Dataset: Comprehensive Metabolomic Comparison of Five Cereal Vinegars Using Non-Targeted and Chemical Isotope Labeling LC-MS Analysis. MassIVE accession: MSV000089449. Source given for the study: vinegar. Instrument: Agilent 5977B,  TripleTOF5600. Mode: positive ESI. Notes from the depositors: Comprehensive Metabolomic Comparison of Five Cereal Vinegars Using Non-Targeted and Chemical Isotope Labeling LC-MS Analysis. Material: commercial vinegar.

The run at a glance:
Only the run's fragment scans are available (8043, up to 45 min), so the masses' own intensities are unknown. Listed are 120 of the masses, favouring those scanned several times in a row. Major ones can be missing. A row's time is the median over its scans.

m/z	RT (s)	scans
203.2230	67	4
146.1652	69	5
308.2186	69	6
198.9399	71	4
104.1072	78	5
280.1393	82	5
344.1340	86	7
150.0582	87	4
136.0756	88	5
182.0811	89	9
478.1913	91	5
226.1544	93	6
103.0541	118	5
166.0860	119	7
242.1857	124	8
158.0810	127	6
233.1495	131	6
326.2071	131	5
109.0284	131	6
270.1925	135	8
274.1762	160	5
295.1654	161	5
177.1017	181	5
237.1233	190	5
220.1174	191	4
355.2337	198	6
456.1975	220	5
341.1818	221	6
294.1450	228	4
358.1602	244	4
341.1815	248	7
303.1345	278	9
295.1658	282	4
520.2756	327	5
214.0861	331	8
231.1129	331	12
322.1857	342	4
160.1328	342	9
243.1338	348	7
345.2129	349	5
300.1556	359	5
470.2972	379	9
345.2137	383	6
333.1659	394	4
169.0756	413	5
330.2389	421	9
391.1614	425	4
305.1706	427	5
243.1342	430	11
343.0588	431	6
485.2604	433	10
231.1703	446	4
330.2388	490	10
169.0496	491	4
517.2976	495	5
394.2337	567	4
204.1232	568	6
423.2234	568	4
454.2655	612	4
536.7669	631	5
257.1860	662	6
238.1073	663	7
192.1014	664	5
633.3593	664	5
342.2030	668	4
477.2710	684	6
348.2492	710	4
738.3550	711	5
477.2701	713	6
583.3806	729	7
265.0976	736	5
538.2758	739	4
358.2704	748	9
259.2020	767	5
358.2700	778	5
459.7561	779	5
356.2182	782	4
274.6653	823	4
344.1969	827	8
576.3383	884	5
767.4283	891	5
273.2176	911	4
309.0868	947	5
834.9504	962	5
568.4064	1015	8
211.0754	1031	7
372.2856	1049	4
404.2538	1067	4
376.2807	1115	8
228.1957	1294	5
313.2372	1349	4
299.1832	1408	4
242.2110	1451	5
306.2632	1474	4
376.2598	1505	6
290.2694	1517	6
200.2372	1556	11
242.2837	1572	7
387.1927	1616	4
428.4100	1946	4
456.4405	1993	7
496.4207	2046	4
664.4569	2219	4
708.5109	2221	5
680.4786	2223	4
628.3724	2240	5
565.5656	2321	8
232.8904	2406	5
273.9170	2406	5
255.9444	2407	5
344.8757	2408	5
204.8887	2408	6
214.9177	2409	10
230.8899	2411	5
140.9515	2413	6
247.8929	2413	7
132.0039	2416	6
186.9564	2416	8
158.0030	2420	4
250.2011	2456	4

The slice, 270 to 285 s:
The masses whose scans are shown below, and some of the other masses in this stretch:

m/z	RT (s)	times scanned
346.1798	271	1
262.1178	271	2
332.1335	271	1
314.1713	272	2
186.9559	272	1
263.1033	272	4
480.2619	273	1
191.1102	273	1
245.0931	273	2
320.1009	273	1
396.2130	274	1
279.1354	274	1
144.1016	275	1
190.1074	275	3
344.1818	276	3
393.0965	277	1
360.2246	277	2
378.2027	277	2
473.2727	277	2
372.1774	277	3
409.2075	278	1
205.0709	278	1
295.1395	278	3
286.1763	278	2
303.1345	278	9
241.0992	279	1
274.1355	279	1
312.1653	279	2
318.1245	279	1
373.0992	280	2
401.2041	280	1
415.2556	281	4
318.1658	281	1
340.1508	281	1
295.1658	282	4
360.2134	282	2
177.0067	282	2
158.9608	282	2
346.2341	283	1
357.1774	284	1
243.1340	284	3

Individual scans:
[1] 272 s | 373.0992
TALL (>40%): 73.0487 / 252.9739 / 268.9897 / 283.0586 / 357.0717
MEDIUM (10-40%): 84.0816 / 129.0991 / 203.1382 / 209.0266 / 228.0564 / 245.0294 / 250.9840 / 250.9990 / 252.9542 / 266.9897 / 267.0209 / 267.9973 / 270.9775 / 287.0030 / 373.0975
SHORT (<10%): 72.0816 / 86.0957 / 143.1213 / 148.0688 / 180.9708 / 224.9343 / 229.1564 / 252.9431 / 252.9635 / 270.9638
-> Small ions: 86.0957 C5H12N+, 84.0816 C5H10N+, 72.0816 C4H10N+.

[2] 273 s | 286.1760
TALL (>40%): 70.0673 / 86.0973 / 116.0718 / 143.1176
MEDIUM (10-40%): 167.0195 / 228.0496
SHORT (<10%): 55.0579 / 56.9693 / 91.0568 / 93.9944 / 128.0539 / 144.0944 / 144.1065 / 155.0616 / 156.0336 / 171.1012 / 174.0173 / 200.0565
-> Ion C13H24N3O4+, likely [M+H]+ of C13H23N3O4; structure open. Estimated probability 0.93. Class: Carboxylic acids and derivatives. A better scan would help confirm this.
Chance of each structure for C13H23N3O4 [M+H]+: 46% Ala-Val-Pro, CC(N)C(=O)NC(C(=O)N1CCCC1C(=O)O)C(C)C | 4% Val-Ala-Pro, CC(NC(=O)C(N)C(C)C)C(=O)N1CCCC1C(=O)O | 3% CC(C)CC(N)C(=O)NCC(=O)N1CCCC1C(=O)O | 47% other
Peak assignments: 86.0973: C5H12N+ | 116.0718: C5H10NO2+ | 143.1176: C7H15N2O+ | 171.1012: C9H15O3+

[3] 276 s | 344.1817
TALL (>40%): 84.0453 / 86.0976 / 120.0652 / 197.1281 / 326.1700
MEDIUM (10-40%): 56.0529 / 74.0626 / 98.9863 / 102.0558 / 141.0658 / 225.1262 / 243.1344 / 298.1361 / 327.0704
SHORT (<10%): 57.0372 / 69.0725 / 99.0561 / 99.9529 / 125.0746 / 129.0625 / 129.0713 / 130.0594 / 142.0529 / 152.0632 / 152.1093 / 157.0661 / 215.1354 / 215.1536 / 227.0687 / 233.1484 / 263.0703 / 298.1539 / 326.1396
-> Ion formula C15H26N3O6+; adduct and structure open. Estimated probability 1.00.
Peak assignments: 84.0453: C4H6NO+ | 99.0561: C4H7N2O+ | 102.0558: C4H8NO2+ | 120.0652: C4H10NO3+ | 141.0658: C6H9N2O2+ | 197.1281: C10H17N2O2+ | 215.1536: C14H19N2+ | 225.1262: C14H15N3+• | 243.1344: C11H19N2O4+ | 326.1700: C15H24N3O5+ (loss of H2O)

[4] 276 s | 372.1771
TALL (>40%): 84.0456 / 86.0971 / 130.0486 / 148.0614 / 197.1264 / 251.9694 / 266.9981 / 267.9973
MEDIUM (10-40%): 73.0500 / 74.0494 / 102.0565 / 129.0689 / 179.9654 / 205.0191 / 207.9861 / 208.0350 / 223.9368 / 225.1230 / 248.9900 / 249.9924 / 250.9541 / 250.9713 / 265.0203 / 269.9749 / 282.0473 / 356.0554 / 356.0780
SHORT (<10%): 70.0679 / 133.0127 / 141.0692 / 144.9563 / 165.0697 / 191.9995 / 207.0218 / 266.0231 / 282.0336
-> Tentative composition C16H26N3O7+. A better scan would help confirm this. Much of the strong signal is not assigned to this ion.

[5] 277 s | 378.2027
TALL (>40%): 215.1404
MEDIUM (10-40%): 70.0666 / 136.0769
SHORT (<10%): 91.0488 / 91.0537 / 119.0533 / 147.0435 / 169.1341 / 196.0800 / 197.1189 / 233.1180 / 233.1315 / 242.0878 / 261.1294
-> Tentative composition C19H28N3O5+. Another ion of the same compound would help confirm this. Estimated probability 0.69.
Peak assignments: 91.0537: C7H7+ | 169.1341: C9H17N2O+ | 215.1404: C10H19N2O3+

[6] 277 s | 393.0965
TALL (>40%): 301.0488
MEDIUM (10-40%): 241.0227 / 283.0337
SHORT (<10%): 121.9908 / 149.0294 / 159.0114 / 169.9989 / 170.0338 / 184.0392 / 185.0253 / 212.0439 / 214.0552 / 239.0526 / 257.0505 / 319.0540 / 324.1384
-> Unknown.

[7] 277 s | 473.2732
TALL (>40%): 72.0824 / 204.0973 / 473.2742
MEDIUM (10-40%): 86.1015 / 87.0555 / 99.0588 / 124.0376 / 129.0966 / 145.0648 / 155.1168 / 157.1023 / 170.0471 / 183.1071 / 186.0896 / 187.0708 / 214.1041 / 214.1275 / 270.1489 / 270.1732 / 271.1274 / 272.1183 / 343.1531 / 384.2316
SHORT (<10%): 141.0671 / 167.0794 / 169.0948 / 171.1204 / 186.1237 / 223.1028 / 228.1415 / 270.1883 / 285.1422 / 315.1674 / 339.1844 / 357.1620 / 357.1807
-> Small ions: 157.1023 C12H13+, 87.0555 C3H7N2O+.

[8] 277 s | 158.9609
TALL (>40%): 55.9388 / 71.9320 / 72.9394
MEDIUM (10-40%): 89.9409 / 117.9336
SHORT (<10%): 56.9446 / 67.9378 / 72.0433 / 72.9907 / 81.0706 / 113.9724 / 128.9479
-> Reads as inorganic or metal-containing ion. Estimated probability 0.80.

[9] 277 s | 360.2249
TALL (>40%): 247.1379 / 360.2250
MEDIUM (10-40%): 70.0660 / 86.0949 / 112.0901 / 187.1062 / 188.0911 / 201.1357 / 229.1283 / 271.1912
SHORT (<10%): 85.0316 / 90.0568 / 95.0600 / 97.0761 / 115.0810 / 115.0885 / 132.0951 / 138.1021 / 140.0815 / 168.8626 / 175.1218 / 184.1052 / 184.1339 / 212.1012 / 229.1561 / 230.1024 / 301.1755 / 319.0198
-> Small ions: 138.1021 C7H12N3+, 97.0761 C5H9N2+, 95.0600 C5H7N2+, 70.0660 C4H8N+.

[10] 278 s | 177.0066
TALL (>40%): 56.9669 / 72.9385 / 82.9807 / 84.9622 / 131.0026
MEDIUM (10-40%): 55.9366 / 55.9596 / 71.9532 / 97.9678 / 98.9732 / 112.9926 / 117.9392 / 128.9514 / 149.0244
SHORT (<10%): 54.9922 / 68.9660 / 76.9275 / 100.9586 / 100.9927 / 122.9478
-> Reads as inorganic or metal-containing ion. Estimated probability 0.80.

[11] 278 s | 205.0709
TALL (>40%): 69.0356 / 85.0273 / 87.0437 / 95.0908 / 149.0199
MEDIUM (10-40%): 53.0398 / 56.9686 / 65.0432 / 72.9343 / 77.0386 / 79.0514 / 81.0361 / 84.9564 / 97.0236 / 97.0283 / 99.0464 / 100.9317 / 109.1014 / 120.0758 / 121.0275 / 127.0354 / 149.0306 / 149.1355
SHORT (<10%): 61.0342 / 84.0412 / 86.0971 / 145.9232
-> Tentative composition C8H13O6+. This spectrum alone may not be enough to confirm it. Much of the strong signal is not assigned to this ion.

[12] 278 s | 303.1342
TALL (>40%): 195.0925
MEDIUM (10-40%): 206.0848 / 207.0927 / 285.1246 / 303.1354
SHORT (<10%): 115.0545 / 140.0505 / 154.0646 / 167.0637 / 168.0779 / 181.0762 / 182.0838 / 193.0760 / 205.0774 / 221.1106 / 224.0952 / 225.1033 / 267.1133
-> [M+H]+ of C16H18N2O4; best candidate, uncertain: Aspergillspin B, OCC(O)C(O)CC(O)c1nccc2c1[nH]c1ccccc12. Estimated probability 0.60. Class: Harmala alkaloids.
Chance of each structure for C16H18N2O4 [M+H]+: 60% Aspergillspin B, OCC(O)C(O)CC(O)c1nccc2c1[nH]c1ccccc12 | 40% other
Peak assignments: 115.0545: C9H7+ | 140.0505: C10H6N+ | 193.0760: C13H9N2+ | 195.0925: C13H11N2+ | 206.0848: C14H10N2+• | 207.0927: C14H11N2+ | 285.1246: C16H17N2O3+ (loss of H2O) | 303.1354: precursor

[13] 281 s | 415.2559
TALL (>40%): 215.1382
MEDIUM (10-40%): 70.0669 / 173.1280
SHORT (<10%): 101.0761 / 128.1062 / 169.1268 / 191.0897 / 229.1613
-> Tentative composition C19H35N4O6+. A better scan would help confirm this.

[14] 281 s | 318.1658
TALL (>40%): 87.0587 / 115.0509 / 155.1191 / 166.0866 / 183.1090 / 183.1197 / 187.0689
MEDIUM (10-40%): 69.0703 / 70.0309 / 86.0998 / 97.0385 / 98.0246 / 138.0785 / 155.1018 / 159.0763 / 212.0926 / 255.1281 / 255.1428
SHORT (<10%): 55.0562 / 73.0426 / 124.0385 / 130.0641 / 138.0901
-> Tentative composition C13H24N3O6+. This spectrum alone may not be enough to confirm it.

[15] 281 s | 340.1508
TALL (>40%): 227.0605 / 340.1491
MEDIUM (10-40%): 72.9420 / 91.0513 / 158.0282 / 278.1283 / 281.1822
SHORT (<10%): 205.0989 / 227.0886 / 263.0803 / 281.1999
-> Tentative composition C15H22N3O6+. Another ion of the same compound would help confirm this. Much of the strong signal is not assigned to this ion.

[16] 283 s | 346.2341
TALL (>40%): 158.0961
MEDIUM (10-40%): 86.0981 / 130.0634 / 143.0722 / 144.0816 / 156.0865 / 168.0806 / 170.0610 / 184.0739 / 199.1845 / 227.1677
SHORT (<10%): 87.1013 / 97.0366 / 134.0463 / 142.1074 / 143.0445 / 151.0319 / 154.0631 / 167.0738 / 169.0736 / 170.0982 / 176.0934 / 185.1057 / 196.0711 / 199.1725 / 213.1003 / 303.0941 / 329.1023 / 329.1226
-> Small ions: 144.0816 C10H10N+, 143.0445 C5H7N2O3+.

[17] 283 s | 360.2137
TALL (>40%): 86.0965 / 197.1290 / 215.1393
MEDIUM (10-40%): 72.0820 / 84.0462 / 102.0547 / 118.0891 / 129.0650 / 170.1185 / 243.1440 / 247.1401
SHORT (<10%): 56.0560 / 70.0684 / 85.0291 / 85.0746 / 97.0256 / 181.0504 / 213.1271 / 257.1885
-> [M+H]+ of C16H29N3O6; a weak lead is Glu-Ile-Val, CCC(C)C(NC(=O)C(N)CCC(=O)O)C(=O)NC(C(=O)O)C(C)C or something close to it. Estimated probability 0.51. Class: Polypeptides.
Chance of each structure for C16H29N3O6 [M+H]+: 34% Glu-Ile-Val, CCC(C)C(NC(=O)C(N)CCC(=O)O)C(=O)NC(C(=O)O)C(C)C | 9% Glu-Leu-Val, CC(C)CC(NC(=O)C(N)CCC(=O)O)C(=O)NC(C(=O)O)C(C)C | 57% other
Peak assignments: 86.0965: C5H12N+ | 102.0547: C4H8NO2+ | 170.1185: C9H16NO2+ | 181.0504: C9H9O4+ | 197.1290: C10H17N2O2+ | 213.1271: C15H17O+ | 215.1393: C10H19N2O3+

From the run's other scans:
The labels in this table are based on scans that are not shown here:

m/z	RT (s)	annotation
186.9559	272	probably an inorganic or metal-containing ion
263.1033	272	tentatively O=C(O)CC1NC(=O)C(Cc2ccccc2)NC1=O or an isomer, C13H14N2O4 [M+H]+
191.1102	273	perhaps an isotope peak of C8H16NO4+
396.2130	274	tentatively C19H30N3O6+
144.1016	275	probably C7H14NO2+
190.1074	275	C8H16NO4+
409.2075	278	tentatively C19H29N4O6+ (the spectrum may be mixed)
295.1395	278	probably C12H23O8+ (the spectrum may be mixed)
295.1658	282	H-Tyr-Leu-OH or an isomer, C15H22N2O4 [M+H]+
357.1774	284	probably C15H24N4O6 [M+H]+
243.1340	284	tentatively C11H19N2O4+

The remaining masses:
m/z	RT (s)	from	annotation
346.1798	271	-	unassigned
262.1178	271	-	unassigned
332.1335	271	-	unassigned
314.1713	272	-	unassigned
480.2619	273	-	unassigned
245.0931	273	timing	probably [M+H-H2O]+ of the molecule that gives 263.1033 (tentatively O=C(O)CC1NC(=O)C(Cc2ccccc2)NC1=O or an isomer)
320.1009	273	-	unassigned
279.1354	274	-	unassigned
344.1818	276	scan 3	C15H26N3O6+
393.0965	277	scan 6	unassigned
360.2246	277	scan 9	unassigned
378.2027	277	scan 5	tentatively C19H28N3O5+
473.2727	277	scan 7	unassigned
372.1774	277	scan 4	tentatively C16H26N3O7+ (the spectrum may be mixed)
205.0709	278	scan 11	tentatively C8H13O6+ (the spectrum may be mixed)
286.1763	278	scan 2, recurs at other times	probably C13H23N3O4 [M+H]+ (perhaps background, or a peak's tail)
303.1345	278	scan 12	tentatively Aspergillspin B, C16H18N2O4 [M+H]+
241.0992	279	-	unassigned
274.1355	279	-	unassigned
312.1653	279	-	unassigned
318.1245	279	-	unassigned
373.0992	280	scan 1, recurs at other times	unassigned (perhaps background, or a peak's tail)
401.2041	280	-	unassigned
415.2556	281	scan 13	tentatively C19H35N4O6+
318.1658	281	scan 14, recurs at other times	tentatively C13H24N3O6+ (perhaps background, or a peak's tail)
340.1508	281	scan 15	tentatively C15H22N3O6+ (the spectrum may be mixed)
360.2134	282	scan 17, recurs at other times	tentatively Glu-Ile-Val or an isomer, C16H29N3O6 [M+H]+ (perhaps background, or a peak's tail)
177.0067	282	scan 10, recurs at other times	probably an inorganic or metal-containing ion (perhaps background, or a peak's tail)
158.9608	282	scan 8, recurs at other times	probably an inorganic or metal-containing ion (perhaps background, or a peak's tail)
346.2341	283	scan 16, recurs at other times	unassigned (perhaps background, or a peak's tail)

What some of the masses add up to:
- At 272 s, 2 masses probably come from one molecule, tentatively O=C(O)CC1NC(=O)C(Cc2ccccc2)NC1=O or an isomer (C13H14N2O4): 263.1033 [M+H]+ and 245.0931 [M+H-H2O]+.